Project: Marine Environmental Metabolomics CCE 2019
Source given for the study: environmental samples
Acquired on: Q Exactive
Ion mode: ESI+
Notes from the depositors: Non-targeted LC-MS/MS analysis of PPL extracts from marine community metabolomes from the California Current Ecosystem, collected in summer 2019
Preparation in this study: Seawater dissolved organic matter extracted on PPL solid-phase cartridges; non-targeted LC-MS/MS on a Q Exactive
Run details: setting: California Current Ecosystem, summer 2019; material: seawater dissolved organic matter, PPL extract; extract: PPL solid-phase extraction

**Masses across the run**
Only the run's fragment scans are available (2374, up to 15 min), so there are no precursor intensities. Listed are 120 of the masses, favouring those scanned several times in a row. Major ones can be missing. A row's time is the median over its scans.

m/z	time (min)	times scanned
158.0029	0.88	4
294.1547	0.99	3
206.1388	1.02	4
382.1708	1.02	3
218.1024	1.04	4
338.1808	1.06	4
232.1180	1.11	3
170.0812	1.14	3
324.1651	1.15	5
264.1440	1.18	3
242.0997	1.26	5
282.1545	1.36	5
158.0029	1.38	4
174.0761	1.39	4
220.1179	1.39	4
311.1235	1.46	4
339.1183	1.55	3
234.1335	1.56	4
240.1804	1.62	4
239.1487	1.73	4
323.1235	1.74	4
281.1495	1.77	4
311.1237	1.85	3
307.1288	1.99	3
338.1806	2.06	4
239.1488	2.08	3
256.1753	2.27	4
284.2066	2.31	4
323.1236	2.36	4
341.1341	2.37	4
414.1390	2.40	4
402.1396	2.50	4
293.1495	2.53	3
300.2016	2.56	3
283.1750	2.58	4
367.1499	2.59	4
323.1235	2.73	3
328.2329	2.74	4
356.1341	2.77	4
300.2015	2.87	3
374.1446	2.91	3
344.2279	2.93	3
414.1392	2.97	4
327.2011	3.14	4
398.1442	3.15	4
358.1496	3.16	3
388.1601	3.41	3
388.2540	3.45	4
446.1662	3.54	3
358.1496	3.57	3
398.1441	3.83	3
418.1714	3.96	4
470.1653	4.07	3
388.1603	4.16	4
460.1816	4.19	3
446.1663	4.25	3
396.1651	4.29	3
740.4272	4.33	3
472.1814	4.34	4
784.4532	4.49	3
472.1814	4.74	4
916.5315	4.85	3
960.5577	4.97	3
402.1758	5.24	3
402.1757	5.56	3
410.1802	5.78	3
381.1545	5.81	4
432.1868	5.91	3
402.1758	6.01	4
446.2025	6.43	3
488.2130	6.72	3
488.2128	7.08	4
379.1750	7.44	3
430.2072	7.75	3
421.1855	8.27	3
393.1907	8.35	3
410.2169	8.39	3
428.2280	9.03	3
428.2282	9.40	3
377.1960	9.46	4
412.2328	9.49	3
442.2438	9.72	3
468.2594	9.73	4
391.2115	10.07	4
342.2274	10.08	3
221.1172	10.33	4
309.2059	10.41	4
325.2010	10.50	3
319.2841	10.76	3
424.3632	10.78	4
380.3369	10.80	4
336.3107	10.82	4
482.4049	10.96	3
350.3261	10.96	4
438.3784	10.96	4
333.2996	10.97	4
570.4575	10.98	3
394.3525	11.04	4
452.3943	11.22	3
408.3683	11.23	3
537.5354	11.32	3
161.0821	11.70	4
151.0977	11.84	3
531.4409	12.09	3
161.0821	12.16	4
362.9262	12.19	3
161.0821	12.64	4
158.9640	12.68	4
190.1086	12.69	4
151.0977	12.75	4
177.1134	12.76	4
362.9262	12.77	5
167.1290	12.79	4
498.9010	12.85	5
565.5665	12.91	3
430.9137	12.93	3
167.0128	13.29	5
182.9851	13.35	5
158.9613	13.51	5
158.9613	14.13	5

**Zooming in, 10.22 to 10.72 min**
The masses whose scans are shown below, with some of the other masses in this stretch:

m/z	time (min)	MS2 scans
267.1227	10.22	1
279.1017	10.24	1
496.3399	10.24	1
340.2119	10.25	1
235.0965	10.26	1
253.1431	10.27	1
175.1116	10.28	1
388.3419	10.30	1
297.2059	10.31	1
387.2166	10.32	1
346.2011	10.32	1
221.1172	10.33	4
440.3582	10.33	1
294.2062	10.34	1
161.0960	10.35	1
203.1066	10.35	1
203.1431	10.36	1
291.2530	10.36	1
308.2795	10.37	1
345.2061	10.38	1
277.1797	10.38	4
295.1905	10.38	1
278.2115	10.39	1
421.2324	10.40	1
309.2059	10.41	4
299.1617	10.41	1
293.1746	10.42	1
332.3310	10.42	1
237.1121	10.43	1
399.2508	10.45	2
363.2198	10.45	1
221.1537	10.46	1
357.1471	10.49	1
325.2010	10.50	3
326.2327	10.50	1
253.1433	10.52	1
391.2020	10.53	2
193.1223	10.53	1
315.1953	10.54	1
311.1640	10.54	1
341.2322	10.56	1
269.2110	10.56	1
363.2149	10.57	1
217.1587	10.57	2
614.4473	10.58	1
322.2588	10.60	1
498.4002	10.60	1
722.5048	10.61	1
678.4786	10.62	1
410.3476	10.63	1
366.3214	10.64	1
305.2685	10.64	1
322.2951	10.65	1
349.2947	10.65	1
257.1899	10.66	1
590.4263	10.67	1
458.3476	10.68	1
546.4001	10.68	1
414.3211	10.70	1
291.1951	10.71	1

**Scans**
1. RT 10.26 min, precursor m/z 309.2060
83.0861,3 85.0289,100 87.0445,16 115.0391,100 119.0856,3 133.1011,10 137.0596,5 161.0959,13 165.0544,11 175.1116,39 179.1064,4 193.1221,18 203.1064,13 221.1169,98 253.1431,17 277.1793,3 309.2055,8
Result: Ion C18H29O4+, likely [M+H]+ of C18H28O4; structure open.
Annotated peaks: 309.2055 precursor; 193.1221 C12H17O2+ loss of C6H12O2; 179.1064 C11H15O2+ loss of C7H14O2; 175.1116 C12H15O+ loss of C6H14O3; 165.0544 C9H9O3+ loss of C9H20O; 161.0959 C11H13O+ loss of C7H16O3; 137.0596 C8H9O2+ loss of C10H20O2; 133.1011 C10H13+ loss of C8H16O4; 115.0391 C5H7O3+ loss of C13H22O; 87.0445 C4H7O2+; 85.0289 C4H5O2+

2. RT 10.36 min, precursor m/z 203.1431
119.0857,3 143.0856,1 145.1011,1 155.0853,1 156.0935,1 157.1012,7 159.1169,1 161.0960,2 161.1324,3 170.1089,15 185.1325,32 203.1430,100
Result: Ion C14H19O+, likely [M+H]+ of C14H18O; structure open.
Annotated peaks: 203.1430 precursor; 185.1325 C14H17+ loss of H2O; 170.1089 C13H14+•; 161.1324 C12H17+ loss of C2H2O; 161.0960 C11H13O+ loss of C3H6; 157.1012 C12H13+ loss of C2H6O; 155.0853 C12H11+; 143.0856 C11H11+ loss of C3H8O; 119.0857 C9H11+ loss of C5H8O

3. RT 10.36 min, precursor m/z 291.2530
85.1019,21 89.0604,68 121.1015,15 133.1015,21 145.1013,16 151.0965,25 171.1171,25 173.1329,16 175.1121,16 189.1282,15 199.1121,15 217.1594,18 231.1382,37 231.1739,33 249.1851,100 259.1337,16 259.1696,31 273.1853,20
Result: Ion formula C16H35O4+; adduct and structure open. A better scan would help confirm this. Much of the strong signal is not assigned to this ion.

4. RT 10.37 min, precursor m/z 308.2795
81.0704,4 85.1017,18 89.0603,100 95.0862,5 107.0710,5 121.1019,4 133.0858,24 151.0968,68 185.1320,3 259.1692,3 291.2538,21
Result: Tentatively 2-[2-(2-decoxyethoxy)ethoxy]ethanol, CCCCCCCCCCOCCOCCOCCO or a related isomer (C16H34O4, [M+NH4]+). Class: Organooxygen compounds.
Annotated peaks: 291.2538 C16H35O4+ loss of NH3; 151.0968 C6H15O4+ loss of C10H23N; 121.1019 C9H13+; 107.0710 C4H11O3+; 95.0862 C7H11+; 85.1017 C6H13+

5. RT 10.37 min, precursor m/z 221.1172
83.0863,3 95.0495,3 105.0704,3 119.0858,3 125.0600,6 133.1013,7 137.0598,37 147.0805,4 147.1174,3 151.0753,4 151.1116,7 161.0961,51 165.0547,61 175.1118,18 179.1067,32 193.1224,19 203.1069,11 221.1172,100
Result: Ion C13H17O3+, likely [M+H]+ of C13H16O3; structure open.
Ranked candidates for C13H16O3 [M+H]+: CC(=O)C=CC12OC1(C)C=CC(=O)C2(C)C (0.15); 7-tert-butyl-1-oxaspiro[4.5]deca-6,9-diene-2,8-dione, CC(C)(C)C1=CC2(C=CC1=O)CCC(=O)O2 (0.05); other (0.80)
Annotated peaks: 221.1172 precursor; 203.1069 C13H15O2+ loss of H2O; 193.1224 C12H17O2+ loss of CO; 179.1067 C11H15O2+ loss of C2H2O; 175.1118 C12H15O+ loss of CH2O2; 165.0547 C9H9O3+ loss of C4H8; 161.0961 C11H13O+ loss of C2H4O2; 151.1116 C10H15O+ loss of C3H2O2; 151.0753 C9H11O2+ loss of C4H6O; 147.1174 C11H15+ loss of C2H2O3; 147.0805 C10H11O+ loss of C3H6O2; 137.0598 C8H9O2+ loss of C5H8O; 133.1013 C10H13+ loss of C3H4O3; 125.0600 C7H9O2+ loss of C6H8O; 119.0858 C9H11+ loss of C4H6O3; 105.0704 C8H9+ loss of C5H8O3; 95.0495 C6H7O+ loss of C7H10O2; 83.0863 C6H11+ loss of C7H6O3

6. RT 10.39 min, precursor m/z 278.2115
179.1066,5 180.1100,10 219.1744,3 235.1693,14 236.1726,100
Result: Best ion formula, uncertain: C17H28NO2+. A better scan would help confirm this. Much of the strong signal is not assigned to this ion.

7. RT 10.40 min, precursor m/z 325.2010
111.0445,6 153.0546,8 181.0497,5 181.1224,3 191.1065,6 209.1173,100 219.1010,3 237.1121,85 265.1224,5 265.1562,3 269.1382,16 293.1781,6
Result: Ion C18H29O5+, likely [M+H]+ of C18H28O5; structure open.
Annotated peaks: 237.1121 C13H17O4+ loss of C5H12O; 209.1173 C12H17O3+ loss of C6H12O2; 191.1065 C12H15O2+ loss of C6H14O3; 181.0497 C9H9O4+ loss of C9H20O; 153.0546 C8H9O3+ loss of C10H20O2; 111.0445 C6H7O2+

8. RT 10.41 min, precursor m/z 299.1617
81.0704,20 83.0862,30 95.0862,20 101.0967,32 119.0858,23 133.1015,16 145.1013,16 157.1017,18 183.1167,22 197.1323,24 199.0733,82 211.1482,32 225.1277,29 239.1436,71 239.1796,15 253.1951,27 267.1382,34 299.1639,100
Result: Best ion formula, uncertain: C17H24NaO3+. This ion alone may not settle the call.
Annotated peaks: 299.1639 precursor; 239.1436 C17H19O+; 225.1277 C16H17O+; 211.1482 C16H19+; 199.0733 C11H12NaO2+ loss of C6H12O; 197.1323 C15H17+; 183.1167 C14H15+; 157.1017 C12H13+ loss of C5H11NaO3; 145.1013 C11H13+ loss of C6H11NaO3; 133.1015 C10H13+ loss of C7H11NaO3; 119.0858 C9H11+ loss of C8H13NaO3; 101.0967 C6H13O+ loss of C11H11NaO2; 95.0862 C7H11+; 83.0862 C6H11+; 81.0704 C6H9+

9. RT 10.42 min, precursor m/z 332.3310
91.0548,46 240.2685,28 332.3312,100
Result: Benzyl-dimethyl-tetradecylammonium, CCCCCCCCCCCCCC[N+](C)(C)Cc1ccccc1 or a close isomer (C23H42N, [M]+). Class: Benzene and substituted derivatives.
Annotated peaks: 332.3312 precursor; 240.2685 C16H34N+ loss of C7H8; 91.0548 C7H7+

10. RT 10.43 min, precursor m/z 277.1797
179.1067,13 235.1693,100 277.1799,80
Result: Ion C17H25O3+, likely [M+H]+ of C17H24O3; structure open.
Ranked candidates for C17H24O3 [M+H]+: (3,6-ditert-butyl-2-formylphenyl) acetate, CC(=O)Oc1c(C(C)(C)C)ccc(C(C)(C)C)c1C=O (0.09); (2,6-ditert-butyl-4-formylphenyl) acetate, CC(=O)Oc1c(C(C)(C)C)cc(C=O)cc1C(C)(C)C (0.04); CC(=O)OC=C1C=C(C(C)(C)C)C(=O)C(C(C)(C)C)=C1 (0.03); other (0.84)
Annotated peaks: 277.1799 precursor; 235.1693 C15H23O2+ loss of C2H2O; 179.1067 C11H15O2+ loss of C6H10O

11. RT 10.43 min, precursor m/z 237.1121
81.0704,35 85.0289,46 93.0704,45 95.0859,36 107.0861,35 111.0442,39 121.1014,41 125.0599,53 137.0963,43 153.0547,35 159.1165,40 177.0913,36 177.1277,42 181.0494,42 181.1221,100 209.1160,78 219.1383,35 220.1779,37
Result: Ion formula C13H17O4+; adduct and structure open. A better scan would help confirm this.
Annotated peaks: 181.1221 C11H17O2+ loss of C2O2; 181.0494 C9H9O4+ loss of C4H8; 177.0913 C11H13O2+ loss of C2H4O2; 159.1165 C12H15+ loss of CH2O4; 153.0547 C8H9O3+ loss of C5H8O; 137.0963 C9H13O+ loss of C4H4O3; 125.0599 C7H9O2+ loss of C6H8O2; 121.1014 C9H13+ loss of C4H4O4; 111.0442 C6H7O2+ loss of C7H10O2; 107.0861 C8H11+ loss of C5H6O4; 95.0859 C7H11+ loss of C6H6O4; 93.0704 C7H9+ loss of C6H8O4; 85.0289 C4H5O2+ loss of C9H12O2; 81.0704 C6H9+ loss of C7H8O4

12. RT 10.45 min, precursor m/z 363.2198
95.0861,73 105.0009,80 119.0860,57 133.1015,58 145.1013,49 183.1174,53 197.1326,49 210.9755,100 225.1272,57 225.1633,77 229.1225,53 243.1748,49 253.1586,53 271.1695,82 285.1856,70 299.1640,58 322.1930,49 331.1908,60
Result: Ion formula C18H35O5S+; adduct and structure open. A better scan would help confirm this.

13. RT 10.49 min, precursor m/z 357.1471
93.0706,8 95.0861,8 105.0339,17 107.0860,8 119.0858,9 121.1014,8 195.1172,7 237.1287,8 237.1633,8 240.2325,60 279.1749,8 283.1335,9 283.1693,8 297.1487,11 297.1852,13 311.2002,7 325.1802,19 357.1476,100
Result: Low-mass fragments fit 121.1014 C9H13+, 119.0858 C9H11+, 107.0860 C8H11+, 95.0861 C7H11+, 93.0706 C7H9+. Formula: undetermined. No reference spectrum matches.

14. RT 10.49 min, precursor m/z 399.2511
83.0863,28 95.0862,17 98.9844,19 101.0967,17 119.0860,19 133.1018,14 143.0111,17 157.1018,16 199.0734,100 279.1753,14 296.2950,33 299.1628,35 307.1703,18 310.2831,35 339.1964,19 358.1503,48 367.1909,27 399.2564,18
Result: Tentatively Tri(butoxyethyl)phosphate, CCCCOCCOP(=O)(OCCOCCCC)OCCOCCCC (C18H39O7P, [M+H]+).
Ranked candidates for C18H39O7P [M+H]+: Tri(butoxyethyl)phosphate, CCCCOCCOP(=O)(OCCOCCCC)OCCOCCCC (0.62); other (0.38)
Annotated peaks: 399.2564 precursor; 299.1628 C12H28O6P+ loss of C6H12O; 199.0734 C6H16O5P+; 157.1018 C12H13+; 143.0111 C2H8O5P+; 133.1018 C10H13+; 119.0860 C9H11+; 101.0967 C6H13O+; 98.9844 H4O4P+; 95.0862 C7H11+; 83.0863 C6H11+

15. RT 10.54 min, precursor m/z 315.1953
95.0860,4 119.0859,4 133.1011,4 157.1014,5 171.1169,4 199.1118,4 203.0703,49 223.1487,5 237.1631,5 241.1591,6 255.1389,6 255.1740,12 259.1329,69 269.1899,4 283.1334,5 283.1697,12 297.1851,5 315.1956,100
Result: Ion C20H27O3+, likely [M+H]+ of C20H26O3; structure open.
Annotated peaks: 315.1956 precursor; 297.1851 C20H25O2+ loss of H2O; 283.1697 C19H23O2+ loss of CH4O; 269.1899 C19H25O+ loss of CH2O2; 259.1329 C16H19O3+ loss of C4H8; 255.1389 C17H19O2+ loss of C3H8O; 241.1591 C17H21O+ loss of C3H6O2; 223.1487 C17H19+ loss of C3H8O3; 203.0703 C12H11O3+ loss of C8H16; 199.1118 C14H15O+ loss of C6H12O2; 171.1169 C13H15+ loss of C7H12O3; 157.1014 C12H13+ loss of C8H14O3; 133.1011 C10H13+ loss of C10H14O3; 119.0859 C9H11+ loss of C11H16O3; 95.0860 C7H11+

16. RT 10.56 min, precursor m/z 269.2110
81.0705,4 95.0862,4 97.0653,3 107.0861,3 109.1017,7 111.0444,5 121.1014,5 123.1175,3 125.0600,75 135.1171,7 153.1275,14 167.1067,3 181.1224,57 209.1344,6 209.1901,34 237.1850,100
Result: Ion C16H29O3+, likely [M+H]+ of C16H28O3; structure open.
Annotated peaks: 237.1850 C15H25O2+ loss of CH4O; 209.1901 C14H25O+ loss of C2H4O2; 181.1224 C11H17O2+ loss of C5H12O; 153.1275 C10H17O+ loss of C6H12O2; 135.1171 C10H15+ loss of C6H14O3; 125.0600 C7H9O2+ loss of C9H20O; 121.1014 C9H13+ loss of C7H16O3; 111.0444 C6H7O2+ loss of C10H22O; 109.1017 C8H13+ loss of C8H16O3; 95.0862 C7H11+ loss of C9H18O3; 81.0705 C6H9+ loss of C10H20O3

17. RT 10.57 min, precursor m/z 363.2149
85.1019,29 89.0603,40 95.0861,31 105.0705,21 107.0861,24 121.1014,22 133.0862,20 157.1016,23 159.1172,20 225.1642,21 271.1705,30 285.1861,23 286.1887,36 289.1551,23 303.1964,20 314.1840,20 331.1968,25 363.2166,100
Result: Ion C19H32NaO5+, likely [M+Na]+ of C19H32O5; structure open. This ion alone may not settle the call.
Annotated peaks: 363.2166 precursor; 303.1964 C19H27O3+; 285.1861 C19H25O2+; 271.1705 C18H23O2+; 225.1642 C17H21+; 159.1172 C12H15+; 157.1016 C12H13+; 121.1014 C9H13+; 107.0861 C8H11+; 105.0705 C8H9+; 95.0861 C7H11+; 85.1019 C6H13+

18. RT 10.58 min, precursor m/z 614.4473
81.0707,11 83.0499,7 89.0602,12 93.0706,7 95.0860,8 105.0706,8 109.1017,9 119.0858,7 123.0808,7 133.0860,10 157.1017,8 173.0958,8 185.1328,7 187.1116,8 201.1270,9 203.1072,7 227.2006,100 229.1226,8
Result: Likely CCCCCCCCCCCC(=O)OCCOCCOCCOCCOCCOCCOCCOCCOCCO or a close isomer (C30H60O11, [M+NH4]+).
Annotated peaks: 229.1226 C15H17O2+; 227.2006 C14H27O2+; 203.1072 C13H15O2+; 187.1116 C13H15O+; 185.1328 C14H17+; 173.0958 C12H13O+; 157.1017 C12H13+; 133.0860 C6H13O3+; 123.0808 C8H11O+; 119.0858 C9H11+; 109.1017 C8H13+; 105.0706 C8H9+; 95.0860 C7H11+; 93.0706 C7H9+; 89.0602 C4H9O2+; 83.0499 C5H7O+; 81.0707 C6H9+

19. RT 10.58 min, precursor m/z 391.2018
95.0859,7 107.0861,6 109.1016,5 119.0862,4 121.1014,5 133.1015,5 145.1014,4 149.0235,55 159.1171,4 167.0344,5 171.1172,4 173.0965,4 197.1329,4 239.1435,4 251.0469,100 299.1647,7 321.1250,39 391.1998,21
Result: Ion C22H32O4P+, likely [M+H]+ of C22H31O4P; structure open. Class: Organic phosphoric acids and derivatives.
Ranked candidates for C22H31O4P [M+H]+: bis[4-(2-methylbutan-2-yl)phenyl] hydrogen phosphate, CCC(C)(C)c1ccc(OP(=O)(O)Oc2ccc(C(C)(C)CC)cc2)cc1 (0.11); other (0.89)
Annotated peaks: 251.0469 C12H12O4P+ loss of C10H20; 197.1329 C15H17+ loss of C7H15O4P; 171.1172 C13H15+; 159.1171 C12H15+; 133.1015 C10H13+; 121.1014 C9H13+; 109.1016 C8H13+; 107.0861 C8H11+; 95.0859 C7H11+

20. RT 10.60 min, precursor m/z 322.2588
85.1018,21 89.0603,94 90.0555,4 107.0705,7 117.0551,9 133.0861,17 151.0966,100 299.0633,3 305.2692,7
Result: Ion C16H36NO5+, likely [M+NH4]+ of C16H32O5; structure open. Class: Carboxylic acids and derivatives.
Ranked candidates for C16H32O5 [M+NH4]+: CCCCCCCCCOCCOCCOCCOC=O (in silico) (0.16); other (0.84)
Annotated peaks: 151.0966 C6H15O4+ loss of C10H21NO; 133.0861 C6H13O3+ loss of C10H23NO2; 117.0551 C5H9O3+; 107.0705 C4H11O3+; 89.0603 C4H9O2+; 85.1018 C6H13+

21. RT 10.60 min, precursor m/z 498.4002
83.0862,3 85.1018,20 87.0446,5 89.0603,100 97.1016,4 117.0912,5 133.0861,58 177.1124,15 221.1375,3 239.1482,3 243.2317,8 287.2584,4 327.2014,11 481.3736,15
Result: Tentatively CCCCCCCCCCCOCCOCCOCCOCCOCCOCCOCCO or a related isomer (C25H52O8, [M+NH4]+). Class: Organooxygen compounds.
Annotated peaks: 243.2317 C15H31O2+; 177.1124 C8H17O4+; 133.0861 C6H13O3+; 117.0912 C6H13O2+; 97.1016 C7H13+; 89.0603 C4H9O2+; 87.0446 C4H7O2+; 85.1018 C6H13+

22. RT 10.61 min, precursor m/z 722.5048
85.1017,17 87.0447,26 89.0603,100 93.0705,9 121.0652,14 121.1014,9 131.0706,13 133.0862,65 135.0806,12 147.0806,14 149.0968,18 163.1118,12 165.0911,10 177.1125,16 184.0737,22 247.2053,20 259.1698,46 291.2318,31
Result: Tentatively CCCCCCCCCc1ccc(OCCOCCOCCOCCOCCOCCOCCOCCOCCOCCOCCO)cc1 or a related isomer (C37H68O12, [M+NH4]+). Class: Phenol ethers.
Ranked candidates for C37H68O12 [M+NH4]+: CCCCCCCCCc1ccc(OCCOCCOCCOCCOCCOCCOCCOCCOCCOCCOCCO)cc1 (0.34); CCCCCCC(C)(C)c1ccc(OCCOCCOCCOCCOCCOCCOCCOCCOCCOCCOCCO)cc1 (0.09); CCC(C)CCC(CC)c1ccc(OCCOCCOCCOCCOCCOCCOCCOCCOCCOCCOCCO)cc1 (0.04); other (0.53)
Annotated peaks: 291.2318 C19H31O2+; 259.1698 C17H23O2+; 177.1125 C8H17O4+; 165.0911 C10H13O2+; 163.1118 C11H15O+; 149.0968 C10H13O+; 147.0806 C10H11O+; 135.0806 C9H11O+; 133.0862 C6H13O3+; 131.0706 C6H11O3+; 121.1014 C9H13+; 121.0652 C8H9O+; 93.0705 C7H9+; 89.0603 C4H9O2+; 87.0447 C4H7O2+; 85.1017 C6H13+

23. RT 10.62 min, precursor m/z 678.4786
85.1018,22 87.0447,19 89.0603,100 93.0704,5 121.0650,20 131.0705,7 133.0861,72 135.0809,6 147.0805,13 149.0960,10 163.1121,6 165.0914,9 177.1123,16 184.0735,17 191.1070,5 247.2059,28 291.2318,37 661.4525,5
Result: Tentatively CCCCCCCCCc1ccc(OCCOCCOCCOCCOCCOCCOCCOCCOCCOCCO)cc1 or a related isomer (C35H64O11, [M+NH4]+). Class: Phenol ethers.
Ranked candidates for C35H64O11 [M+NH4]+: CCCCCCCCCc1ccc(OCCOCCOCCOCCOCCOCCOCCOCCOCCOCCO)cc1 (0.18); CCCCCCC(C)(C)c1ccc(OCCOCCOCCOCCOCCOCCOCCOCCOCCOCCO)cc1 (0.14); CC(C)CC(C)CC(C)c1ccc(OCCOCCOCCOCCOCCOCCOCCOCCOCCOCCO)cc1 (0.06); other (0.62)
Annotated peaks: 661.4525 C35H65O11+ loss of NH3; 291.2318 C19H31O2+; 247.2059 C17H27O+; 191.1070 C12H15O2+; 177.1123 C8H17O4+; 165.0914 C10H13O2+; 163.1121 C11H15O+; 149.0960 C10H13O+; 147.0805 C10H11O+; 135.0809 C9H11O+; 133.0861 C6H13O3+; 131.0705 C6H11O3+; 121.0650 C8H9O+; 93.0704 C7H9+; 89.0603 C4H9O2+; 87.0447 C4H7O2+; 85.1018 C6H13+

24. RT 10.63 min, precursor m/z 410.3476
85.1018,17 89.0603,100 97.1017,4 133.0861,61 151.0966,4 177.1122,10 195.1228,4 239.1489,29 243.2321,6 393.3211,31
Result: Tentatively 2-[2-[2-[2-(2-undecoxyethoxy)ethoxy]ethoxy]ethoxy]ethanol, CCCCCCCCCCCOCCOCCOCCOCCOCCO or a related isomer (C21H44O6, [M+NH4]+). Class: Organooxygen compounds.
Annotated peaks: 239.1489 C10H23O6+ loss of C11H25N; 151.0966 C6H15O4+; 85.1018 C6H13+

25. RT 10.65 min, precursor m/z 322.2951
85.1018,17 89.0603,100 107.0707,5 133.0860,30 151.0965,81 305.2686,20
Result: Tentatively 2-[2-(2-undecoxyethoxy)ethoxy]ethanol, CCCCCCCCCCCOCCOCCOCCO or a related isomer (C17H36O4, [M+NH4]+). Class: Organooxygen compounds.
Annotated peaks: 151.0965 C6H15O4+ loss of C11H25N; 107.0707 C4H11O3+; 85.1018 C6H13+

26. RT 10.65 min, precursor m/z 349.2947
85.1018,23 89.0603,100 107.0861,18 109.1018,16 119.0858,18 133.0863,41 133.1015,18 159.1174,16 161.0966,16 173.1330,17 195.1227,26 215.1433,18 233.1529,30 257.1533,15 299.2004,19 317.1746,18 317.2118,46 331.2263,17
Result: Ion C19H41O5+, likely [M+H]+ of C19H40O5; structure open. Class: Organooxygen compounds. A better scan would help confirm this.
Ranked candidates for C19H40O5 [M+H]+: 2-[2-[2-(2-undecoxyethoxy)ethoxy]ethoxy]ethanol, CCCCCCCCCCCOCCOCCOCCOCCO (0.24); other (0.76)
Annotated peaks: 195.1227 C8H19O5+ loss of C11H22; 173.1330 C13H17+; 159.1174 C12H15+; 133.1015 C10H13+; 119.0858 C9H11+; 109.1018 C8H13+; 107.0861 C8H11+; 85.1018 C6H13+

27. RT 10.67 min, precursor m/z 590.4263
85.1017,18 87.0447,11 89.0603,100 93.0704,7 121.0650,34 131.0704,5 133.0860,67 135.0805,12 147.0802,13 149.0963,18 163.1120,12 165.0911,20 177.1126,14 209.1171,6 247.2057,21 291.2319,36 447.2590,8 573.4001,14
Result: Tentatively CCCCCCCCCc1ccc(OCCOCCOCCOCCOCCOCCOCCOCCO)cc1 or a related isomer (C31H56O9, [M+NH4]+). Class: Phenol ethers.
Ranked candidates for C31H56O9 [M+NH4]+: CCCCCCCCCc1ccc(OCCOCCOCCOCCOCCOCCOCCOCCO)cc1 (0.30); CCCCCCC(C)(C)c1ccc(OCCOCCOCCOCCOCCOCCOCCOCCO)cc1 (0.20); other (0.50)
Annotated peaks: 573.4001 C31H57O9+ loss of NH3; 447.2590 C22H39O9+ loss of C9H21N; 291.2319 C19H31O2+; 247.2057 C17H27O+; 209.1171 C12H17O3+; 165.0911 C10H13O2+; 163.1120 C11H15O+; 149.0963 C10H13O+; 147.0802 C10H11O+; 135.0805 C9H11O+; 131.0704 C6H11O3+; 121.0650 C8H9O+; 93.0704 C7H9+; 87.0447 C4H7O2+; 85.1017 C6H13+

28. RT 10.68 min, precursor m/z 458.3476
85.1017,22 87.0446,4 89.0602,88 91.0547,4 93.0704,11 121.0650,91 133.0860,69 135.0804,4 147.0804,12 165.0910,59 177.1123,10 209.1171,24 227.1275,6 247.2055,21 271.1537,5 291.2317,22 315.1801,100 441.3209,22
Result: Ion formula C25H48NO6+; adduct and structure open. Class: Benzene and substituted derivatives.
Annotated peaks: 247.2055 C17H27O+; 209.1171 C12H17O3+; 165.0910 C10H13O2+; 147.0804 C10H11O+; 121.0650 C8H9O+; 93.0704 C7H9+; 91.0547 C7H7+; 87.0446 C4H7O2+; 85.1017 C6H13+

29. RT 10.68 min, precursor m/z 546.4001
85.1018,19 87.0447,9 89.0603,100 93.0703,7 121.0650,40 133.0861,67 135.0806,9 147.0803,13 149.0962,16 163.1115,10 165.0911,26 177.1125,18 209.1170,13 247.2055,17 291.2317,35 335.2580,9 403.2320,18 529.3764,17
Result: Tentatively CCCCCCCCCc1ccc(OCCOCCOCCOCCOCCOCCOCCO)cc1 or a related isomer (C29H52O8, [M+NH4]+). Class: Benzene and substituted derivatives.
Ranked candidates for C29H52O8 [M+NH4]+: CCCCCCCCCc1ccc(OCCOCCOCCOCCOCCOCCOCCO)cc1 (0.22); CCCCCCC(C)(C)c1ccc(OCCOCCOCCOCCOCCOCCOCCO)cc1 (0.18); other (0.60)
Annotated peaks: 529.3764 C29H53O8+ loss of NH3; 209.1170 C12H17O3+; 165.0911 C10H13O2+; 163.1115 C11H15O+; 149.0962 C10H13O+; 147.0803 C10H11O+; 135.0806 C9H11O+; 121.0650 C8H9O+; 93.0703 C7H9+; 87.0447 C4H7O2+; 85.1018 C6H13+

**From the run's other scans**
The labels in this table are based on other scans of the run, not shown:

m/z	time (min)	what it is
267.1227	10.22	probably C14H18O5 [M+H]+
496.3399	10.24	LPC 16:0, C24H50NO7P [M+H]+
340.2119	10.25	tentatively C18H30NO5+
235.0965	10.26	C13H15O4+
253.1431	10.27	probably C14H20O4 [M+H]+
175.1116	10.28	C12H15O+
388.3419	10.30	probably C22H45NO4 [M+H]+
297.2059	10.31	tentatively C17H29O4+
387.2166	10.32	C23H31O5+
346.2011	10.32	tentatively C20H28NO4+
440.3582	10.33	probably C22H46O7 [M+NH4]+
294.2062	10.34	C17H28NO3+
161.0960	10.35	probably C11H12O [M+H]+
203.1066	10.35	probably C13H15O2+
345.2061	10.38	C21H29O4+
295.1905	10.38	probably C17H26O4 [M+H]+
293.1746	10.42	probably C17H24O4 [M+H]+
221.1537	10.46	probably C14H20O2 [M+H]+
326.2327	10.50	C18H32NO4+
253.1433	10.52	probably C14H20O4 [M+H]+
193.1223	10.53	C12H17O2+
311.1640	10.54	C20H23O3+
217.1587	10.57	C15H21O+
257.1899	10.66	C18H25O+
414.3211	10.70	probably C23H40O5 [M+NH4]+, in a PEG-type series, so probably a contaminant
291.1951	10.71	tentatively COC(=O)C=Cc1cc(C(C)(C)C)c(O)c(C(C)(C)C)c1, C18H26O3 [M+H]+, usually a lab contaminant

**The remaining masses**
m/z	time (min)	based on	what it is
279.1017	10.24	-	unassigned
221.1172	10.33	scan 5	probably C13H16O3 [M+H]+
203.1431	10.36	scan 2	probably C14H18O [M+H]+
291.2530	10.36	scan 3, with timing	probably [M+H]+ of the molecule that gives 308.2795 (tentatively 2-[2-(2-decoxyethoxy)ethoxy]ethanol or an isomer), usually a lab contaminant
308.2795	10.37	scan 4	tentatively 2-[2-(2-decoxyethoxy)ethoxy]ethanol or an isomer, C16H34O4 [M+NH4]+, usually a lab contaminant
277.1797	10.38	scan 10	probably C17H24O3 [M+H]+
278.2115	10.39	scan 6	tentatively C17H28NO2+ (the spectrum may be mixed)
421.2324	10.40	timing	probably [M+Na]+ of the molecule that gives 399.2508 (tentatively Tri(butoxyethyl)phosphate), usually a lab contaminant
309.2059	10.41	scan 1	probably C18H28O4 [M+H]+
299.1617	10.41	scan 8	tentatively C17H24NaO3+
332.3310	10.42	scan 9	Benzyl-dimethyl-tetradecylammonium or an isomer, C23H42N [M]+, usually a lab contaminant
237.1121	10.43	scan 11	probably C13H17O4+
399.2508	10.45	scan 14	tentatively Tri(butoxyethyl)phosphate, C18H39O7P [M+H]+, usually a lab contaminant
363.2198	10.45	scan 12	probably C18H35O5S+
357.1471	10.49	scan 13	unassigned
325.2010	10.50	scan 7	probably C18H28O5 [M+H]+
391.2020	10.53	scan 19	probably C22H31O4P [M+H]+
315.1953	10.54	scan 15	probably C20H26O3 [M+H]+
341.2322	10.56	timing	probably [M+H]+ of the molecule that gives 363.2149 (C19H32O5)
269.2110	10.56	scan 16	probably C16H28O3 [M+H]+
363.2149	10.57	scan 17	probably C19H32O5 [M+Na]+
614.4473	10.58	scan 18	likely CCCCCCCCCCCC(=O)OCCOCCOCCOCCOCCOCCOCCOCCOCCO or an isomer, C30H60O11 [M+NH4]+, usually a lab contaminant
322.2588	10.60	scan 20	probably C16H32O5 [M+NH4]+
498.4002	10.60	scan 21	tentatively CCCCCCCCCCCOCCOCCOCCOCCOCCOCCOCCO or an isomer, C25H52O8 [M+NH4]+, usually a lab contaminant
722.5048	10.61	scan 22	tentatively CCCCCCCCCc1ccc(OCCOCCOCCOCCOCCOCCOCCOCCOCCOCCOCCO)cc1 or an isomer, C37H68O12 [M+NH4]+, usually a lab contaminant
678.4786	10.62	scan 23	tentatively CCCCCCCCCc1ccc(OCCOCCOCCOCCOCCOCCOCCOCCOCCOCCO)cc1 or an isomer, C35H64O11 [M+NH4]+, usually a lab contaminant
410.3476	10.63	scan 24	tentatively 2-[2-[2-[2-(2-undecoxyethoxy)ethoxy]ethoxy]ethoxy]ethanol or an isomer, C21H44O6 [M+NH4]+, usually a lab contaminant
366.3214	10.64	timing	probably [M+NH4]+ of the molecule that gives 349.2947 (C19H40O5)
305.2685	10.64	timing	probably [M+H]+ of the molecule that gives 322.2951 (tentatively 2-[2-(2-undecoxyethoxy)ethoxy]ethanol or an isomer), usually a lab contaminant
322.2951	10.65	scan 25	tentatively 2-[2-(2-undecoxyethoxy)ethoxy]ethanol or an isomer, C17H36O4 [M+NH4]+, usually a lab contaminant
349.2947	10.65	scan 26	probably C19H40O5 [M+H]+
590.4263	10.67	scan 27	tentatively CCCCCCCCCc1ccc(OCCOCCOCCOCCOCCOCCOCCOCCO)cc1 or an isomer, C31H56O9 [M+NH4]+, usually a lab contaminant
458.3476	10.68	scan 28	C25H48NO6+, in a PEG-type series, so probably a contaminant
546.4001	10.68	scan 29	tentatively CCCCCCCCCc1ccc(OCCOCCOCCOCCOCCOCCOCCO)cc1 or an isomer, C29H52O8 [M+NH4]+, usually a lab contaminant

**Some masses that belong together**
- At 10.37 min, 2 masses probably come from one molecule, tentatively 2-[2-(2-decoxyethoxy)ethoxy]ethanol or an isomer (C16H34O4), usually a lab contaminant: 308.2795 [M+NH4]+ and 291.2530 [M+H]+.
- At 10.45 min, 2 masses probably come from one molecule, tentatively Tri(butoxyethyl)phosphate (C18H39O7P), usually a lab contaminant: 399.2508 [M+H]+ and 421.2324 [M+Na]+.
- At 10.57 min, 2 masses probably come from one molecule, C19H32O5: 363.2149 [M+Na]+ and 341.2322 [M+H]+.
- At 10.65 min, 2 masses probably come from one molecule, tentatively 2-[2-(2-undecoxyethoxy)ethoxy]ethanol or an isomer (C17H36O4), usually a lab contaminant: 322.2951 [M+NH4]+ and 305.2685 [M+H]+.
- At 10.65 min, 2 masses probably come from one molecule, C19H40O5: 349.2947 [M+H]+ and 366.3214 [M+NH4]+.